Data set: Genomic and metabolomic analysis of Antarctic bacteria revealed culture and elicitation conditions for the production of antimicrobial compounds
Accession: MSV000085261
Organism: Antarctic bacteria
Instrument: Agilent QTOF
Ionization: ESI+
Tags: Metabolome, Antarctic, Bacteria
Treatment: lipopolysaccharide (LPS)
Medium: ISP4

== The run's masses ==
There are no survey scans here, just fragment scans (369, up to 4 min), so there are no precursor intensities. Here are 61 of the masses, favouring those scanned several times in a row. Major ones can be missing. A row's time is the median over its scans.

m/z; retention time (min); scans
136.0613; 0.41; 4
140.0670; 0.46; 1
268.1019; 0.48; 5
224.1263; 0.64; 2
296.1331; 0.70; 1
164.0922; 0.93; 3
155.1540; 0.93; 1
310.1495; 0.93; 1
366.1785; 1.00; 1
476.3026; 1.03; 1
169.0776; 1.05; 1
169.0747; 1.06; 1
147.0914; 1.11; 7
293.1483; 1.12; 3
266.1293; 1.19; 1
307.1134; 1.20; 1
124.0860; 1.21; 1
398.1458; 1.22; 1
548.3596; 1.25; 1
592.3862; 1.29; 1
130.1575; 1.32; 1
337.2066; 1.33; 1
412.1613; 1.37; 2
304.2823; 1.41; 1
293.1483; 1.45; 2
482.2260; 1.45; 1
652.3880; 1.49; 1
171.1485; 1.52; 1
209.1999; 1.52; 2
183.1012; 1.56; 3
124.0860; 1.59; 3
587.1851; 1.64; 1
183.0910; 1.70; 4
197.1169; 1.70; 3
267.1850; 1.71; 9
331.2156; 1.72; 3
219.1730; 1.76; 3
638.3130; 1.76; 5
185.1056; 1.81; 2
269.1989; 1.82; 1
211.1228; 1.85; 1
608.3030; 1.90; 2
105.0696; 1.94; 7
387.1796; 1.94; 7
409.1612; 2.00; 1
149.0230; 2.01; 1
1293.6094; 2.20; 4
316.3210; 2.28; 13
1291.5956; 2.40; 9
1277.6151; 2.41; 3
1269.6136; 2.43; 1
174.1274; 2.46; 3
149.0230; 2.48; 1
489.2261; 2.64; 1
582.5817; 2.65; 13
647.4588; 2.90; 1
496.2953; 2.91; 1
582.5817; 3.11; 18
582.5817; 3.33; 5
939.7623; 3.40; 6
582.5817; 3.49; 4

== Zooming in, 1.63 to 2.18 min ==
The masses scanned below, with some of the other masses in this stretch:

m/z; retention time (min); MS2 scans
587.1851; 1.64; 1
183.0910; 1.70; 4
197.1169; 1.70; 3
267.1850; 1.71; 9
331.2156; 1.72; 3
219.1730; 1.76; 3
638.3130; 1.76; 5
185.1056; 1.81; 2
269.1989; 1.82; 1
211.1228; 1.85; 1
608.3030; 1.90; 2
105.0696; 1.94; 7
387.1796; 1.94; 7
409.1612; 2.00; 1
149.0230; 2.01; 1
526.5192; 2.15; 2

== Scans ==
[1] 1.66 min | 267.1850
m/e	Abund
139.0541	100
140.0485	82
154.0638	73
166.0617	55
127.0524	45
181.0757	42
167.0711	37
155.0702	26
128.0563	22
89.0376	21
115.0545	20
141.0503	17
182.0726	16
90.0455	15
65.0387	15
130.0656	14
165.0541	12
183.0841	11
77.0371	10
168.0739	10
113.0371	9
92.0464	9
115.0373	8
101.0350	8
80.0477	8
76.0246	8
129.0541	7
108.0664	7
Probably not a sample metabolite as such: calcium adduct ion, CaC14H29NO+.

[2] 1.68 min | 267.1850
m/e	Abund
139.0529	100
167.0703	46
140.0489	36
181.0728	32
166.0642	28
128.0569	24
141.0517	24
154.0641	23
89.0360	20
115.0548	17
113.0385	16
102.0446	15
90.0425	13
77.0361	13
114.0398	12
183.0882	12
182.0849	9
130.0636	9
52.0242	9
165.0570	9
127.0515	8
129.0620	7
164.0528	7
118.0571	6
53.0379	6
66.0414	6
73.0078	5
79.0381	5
Probably not a sample metabolite as such: calcium adduct ion, CaC14H29NO+.

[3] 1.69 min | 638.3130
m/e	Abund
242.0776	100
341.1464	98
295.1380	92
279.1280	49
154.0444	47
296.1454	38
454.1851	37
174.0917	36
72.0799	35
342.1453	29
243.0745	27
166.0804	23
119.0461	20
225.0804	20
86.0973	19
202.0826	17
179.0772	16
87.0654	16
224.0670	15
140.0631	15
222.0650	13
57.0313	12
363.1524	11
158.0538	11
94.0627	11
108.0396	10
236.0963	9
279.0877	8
Low-mass fragments fit 86.0973 C5H12N+, 72.0799 C4H10N+. Often a marker: 86.0973 (leucine or isoleucine immonium); isomers are possible.

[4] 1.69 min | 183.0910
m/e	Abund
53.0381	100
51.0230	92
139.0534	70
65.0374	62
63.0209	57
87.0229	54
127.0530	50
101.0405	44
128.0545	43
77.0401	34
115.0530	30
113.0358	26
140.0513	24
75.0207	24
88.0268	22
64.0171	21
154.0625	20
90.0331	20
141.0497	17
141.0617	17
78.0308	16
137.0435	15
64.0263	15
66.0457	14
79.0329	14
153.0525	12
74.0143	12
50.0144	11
Likely formula C12H10N2 ([M+H]+, ion C12H11N2+).
Chance of each structure for C12H10N2 [M+H]+: 25% 5,10-dihydrophenazine, c1ccc2c(c1)Nc1ccccc1N2; 4% 4-N-phenylcyclohexa-2,5-diene-1,4-diimine, N=C1C=CC(=Nc2ccccc2)C=C1; 4% 9H-carbazol-3-amine, Nc1ccc2[nH]c3ccccc3c2c1; 67% other

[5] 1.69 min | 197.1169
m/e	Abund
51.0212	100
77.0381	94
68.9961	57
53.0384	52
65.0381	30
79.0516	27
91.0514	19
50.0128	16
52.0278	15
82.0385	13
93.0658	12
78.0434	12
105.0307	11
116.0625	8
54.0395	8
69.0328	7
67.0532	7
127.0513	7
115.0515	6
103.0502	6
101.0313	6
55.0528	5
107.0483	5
Likely formula C11H16O3 ([M+H]+, ion C11H17O3+).

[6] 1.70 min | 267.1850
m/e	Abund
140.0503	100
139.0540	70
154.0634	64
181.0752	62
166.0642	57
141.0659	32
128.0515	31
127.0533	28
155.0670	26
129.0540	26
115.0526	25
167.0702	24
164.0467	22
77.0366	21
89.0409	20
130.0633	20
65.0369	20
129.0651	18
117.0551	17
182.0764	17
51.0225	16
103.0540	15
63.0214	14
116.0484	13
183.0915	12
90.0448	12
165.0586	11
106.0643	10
Probably not a sample metabolite as such: calcium adduct ion, CaC14H29NO+.

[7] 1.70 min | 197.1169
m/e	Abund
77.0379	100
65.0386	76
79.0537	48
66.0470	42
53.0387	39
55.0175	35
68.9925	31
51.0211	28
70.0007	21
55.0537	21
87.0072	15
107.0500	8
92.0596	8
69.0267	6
Assigned product ions: 79.0537 C6H7+, 77.0379 C6H5+, 65.0386 C5H5+, 53.0387 C4H5+. Likely formula C11H16O3 ([M+H]+, ion C11H17O3+).

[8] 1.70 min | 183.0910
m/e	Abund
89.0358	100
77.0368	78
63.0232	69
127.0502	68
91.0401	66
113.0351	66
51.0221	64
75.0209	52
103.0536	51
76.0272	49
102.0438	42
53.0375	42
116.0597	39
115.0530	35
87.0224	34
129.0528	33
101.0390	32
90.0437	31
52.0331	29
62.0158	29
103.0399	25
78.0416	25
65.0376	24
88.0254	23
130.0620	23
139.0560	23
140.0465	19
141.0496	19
Ion formula C12H11N2+; adduct and structure open. This scan alone may not settle the call. Much of the strong signal is not assigned to this ion.

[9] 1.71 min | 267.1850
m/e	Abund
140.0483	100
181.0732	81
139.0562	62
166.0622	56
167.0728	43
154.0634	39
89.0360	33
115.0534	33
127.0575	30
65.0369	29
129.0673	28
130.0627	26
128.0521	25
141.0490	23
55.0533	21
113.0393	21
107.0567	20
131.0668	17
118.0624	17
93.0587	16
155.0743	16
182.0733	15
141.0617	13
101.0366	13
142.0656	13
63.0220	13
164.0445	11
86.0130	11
Probably not a sample metabolite as such: calcium adduct ion, CaC14H29NO+.

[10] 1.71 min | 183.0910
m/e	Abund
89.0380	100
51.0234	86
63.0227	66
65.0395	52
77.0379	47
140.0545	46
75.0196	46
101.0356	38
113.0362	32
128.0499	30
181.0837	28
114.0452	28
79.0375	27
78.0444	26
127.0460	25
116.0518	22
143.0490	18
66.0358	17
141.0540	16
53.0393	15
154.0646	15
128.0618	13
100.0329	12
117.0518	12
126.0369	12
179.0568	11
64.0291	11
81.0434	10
Fragment formulas: 128.0499 C9H6N+, 89.0380 C7H5+, 77.0379 C6H5+, 65.0395 C5H5+, 63.0227 C5H3+, 51.0234 C4H3+. Ion formula probably C12H11N2+.
Chance of each structure for C12H10N2 [M+H]+: 20% 5,10-dihydrophenazine, c1ccc2c(c1)Nc1ccccc1N2; 80% other

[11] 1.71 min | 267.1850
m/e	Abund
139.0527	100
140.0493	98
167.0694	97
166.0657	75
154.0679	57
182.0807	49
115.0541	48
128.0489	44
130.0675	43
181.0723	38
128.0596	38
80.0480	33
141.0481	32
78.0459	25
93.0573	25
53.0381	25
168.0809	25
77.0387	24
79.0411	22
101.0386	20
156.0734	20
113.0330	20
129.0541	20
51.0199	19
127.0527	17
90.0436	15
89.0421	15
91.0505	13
Probably not a sample metabolite as such: calcium adduct ion, CaC14H29NO+.

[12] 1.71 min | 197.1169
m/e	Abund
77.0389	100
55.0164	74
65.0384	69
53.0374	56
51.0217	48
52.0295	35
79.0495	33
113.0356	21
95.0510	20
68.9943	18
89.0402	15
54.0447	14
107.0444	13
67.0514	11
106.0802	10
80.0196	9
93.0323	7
Assigned ions: 93.0323 C6H5O+, 77.0389 C6H5+, 65.0384 C5H5+, 55.0164 C3H3O+, 53.0374 C4H5+, 51.0217 C4H3+. Likely formula C11H16O3 ([M+H]+, ion C11H17O3+).

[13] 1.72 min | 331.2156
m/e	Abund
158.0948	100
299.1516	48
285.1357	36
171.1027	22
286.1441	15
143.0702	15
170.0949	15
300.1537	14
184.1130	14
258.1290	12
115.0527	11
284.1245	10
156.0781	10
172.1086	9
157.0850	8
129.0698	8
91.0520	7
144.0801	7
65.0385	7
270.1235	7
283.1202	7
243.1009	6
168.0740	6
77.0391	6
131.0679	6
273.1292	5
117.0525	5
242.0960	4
Assigned ions: 258.1290 C19H16N+, 184.1130 C13H14N+, 170.0949 C12H12N+, 158.0948 C11H12N+. [M]+ of C23H27N2; best candidate, uncertain: CN1C(=CC2=[N+](C)c3ccccc3C2(C)C)C(C)(C)c2ccccc21.
Chance of each structure for C23H27N2 [M]+: 59% CN1C(=CC2=[N+](C)c3ccccc3C2(C)C)C(C)(C)c2ccccc21; 41% other

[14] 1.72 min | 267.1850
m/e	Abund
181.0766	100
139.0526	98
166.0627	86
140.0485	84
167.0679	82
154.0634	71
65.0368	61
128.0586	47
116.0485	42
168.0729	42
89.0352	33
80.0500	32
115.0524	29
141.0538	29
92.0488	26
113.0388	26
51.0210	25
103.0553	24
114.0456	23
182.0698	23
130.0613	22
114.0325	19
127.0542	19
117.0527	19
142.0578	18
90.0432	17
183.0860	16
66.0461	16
Probably not a sample metabolite as such: calcium adduct ion, CaC14H29NO+.

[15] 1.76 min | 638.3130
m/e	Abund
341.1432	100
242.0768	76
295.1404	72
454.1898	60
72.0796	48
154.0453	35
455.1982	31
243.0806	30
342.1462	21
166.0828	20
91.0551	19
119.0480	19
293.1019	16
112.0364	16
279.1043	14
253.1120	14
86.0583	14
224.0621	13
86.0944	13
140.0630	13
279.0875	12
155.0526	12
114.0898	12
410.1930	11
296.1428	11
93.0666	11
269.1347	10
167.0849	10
Low-mass fragments fit 86.0583 C4H8NO+, 72.0796 C4H10N+.

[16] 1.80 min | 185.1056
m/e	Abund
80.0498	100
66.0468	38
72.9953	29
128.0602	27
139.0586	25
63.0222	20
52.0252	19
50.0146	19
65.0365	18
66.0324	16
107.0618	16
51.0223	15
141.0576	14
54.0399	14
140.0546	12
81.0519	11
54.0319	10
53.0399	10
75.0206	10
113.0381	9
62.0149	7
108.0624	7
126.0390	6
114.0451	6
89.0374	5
Assigned product ions: 80.0498 C5H6N+, 66.0324 C4H4N+, 63.0222 C5H3+, 51.0223 C4H3+. Likely formula C12H12N2 ([M+H]+, ion C12H13N2+).
Chance of each structure for C12H12N2 [M+H]+: 10% N-Phenyl-1,4-benzenediamine, Nc1ccc(Nc2ccccc2)cc1; 8% Hydrazobenzene, c1ccc(NNc2ccccc2)cc1; 82% other

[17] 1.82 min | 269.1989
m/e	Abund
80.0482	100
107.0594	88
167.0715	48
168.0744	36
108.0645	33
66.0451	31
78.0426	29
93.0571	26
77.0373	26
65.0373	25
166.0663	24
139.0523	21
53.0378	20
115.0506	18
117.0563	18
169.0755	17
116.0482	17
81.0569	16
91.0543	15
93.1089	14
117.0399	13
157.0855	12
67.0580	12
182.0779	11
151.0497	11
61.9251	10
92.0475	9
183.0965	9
Peaks explained: 107.0594 C6H7N2+, 80.0482 C5H6N+, 77.0373 C6H5+, 65.0373 C5H5+. [M+H]+ of C18H24N2, probably 6PPD, CC(C)CC(C)Nc1ccc(Nc2ccccc2)cc1.
Chance of each structure for C18H24N2 [M+H]+: 85% 6PPD, CC(C)CC(C)Nc1ccc(Nc2ccccc2)cc1; 4% 4-N-hexan-2-yl-1-N-phenylbenzene-1,4-diamine, CCCCC(C)Nc1ccc(Nc2ccccc2)cc1; 11% other

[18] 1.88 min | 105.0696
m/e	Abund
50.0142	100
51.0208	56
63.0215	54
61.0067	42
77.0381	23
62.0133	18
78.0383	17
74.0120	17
Fragment formulas: 77.0381 C6H5+, 63.0215 C5H3+. Ion formula C8H9+; adduct and structure open.

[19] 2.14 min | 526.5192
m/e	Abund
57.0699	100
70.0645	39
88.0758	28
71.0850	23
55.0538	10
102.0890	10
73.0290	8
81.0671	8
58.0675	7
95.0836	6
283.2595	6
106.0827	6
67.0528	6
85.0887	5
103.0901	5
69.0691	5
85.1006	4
Assigned ions: 73.0290 C3H5O2+, 71.0850 C5H11+, 57.0699 C4H9+, 55.0538 C4H7+. Ion formula C33H68NO3+; adduct and structure open.

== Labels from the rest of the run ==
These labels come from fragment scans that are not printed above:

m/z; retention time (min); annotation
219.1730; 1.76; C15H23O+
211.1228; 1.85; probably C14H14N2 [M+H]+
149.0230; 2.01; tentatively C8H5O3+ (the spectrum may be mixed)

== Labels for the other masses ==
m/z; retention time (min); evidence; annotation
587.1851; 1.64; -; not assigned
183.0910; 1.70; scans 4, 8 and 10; probably C12H10N2 [M+H]+
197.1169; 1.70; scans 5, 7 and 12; probably C11H16O3 [M+H]+
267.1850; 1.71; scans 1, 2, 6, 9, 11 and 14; probably a calcium adduct ion
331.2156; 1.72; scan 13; tentatively CN1C(=CC2=[N+](C)c3ccccc3C2(C)C)C(C)(C)c2ccccc21, C23H27N2 [M]+, usually a lab contaminant
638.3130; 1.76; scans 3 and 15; not assigned
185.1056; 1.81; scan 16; probably C12H12N2 [M+H]+
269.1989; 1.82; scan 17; likely 6PPD, C18H24N2 [M+H]+, usually a lab contaminant
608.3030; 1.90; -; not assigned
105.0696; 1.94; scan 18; C8H9+
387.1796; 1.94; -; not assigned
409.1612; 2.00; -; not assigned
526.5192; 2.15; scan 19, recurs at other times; C33H68NO3+ (perhaps background, or a peak's tail)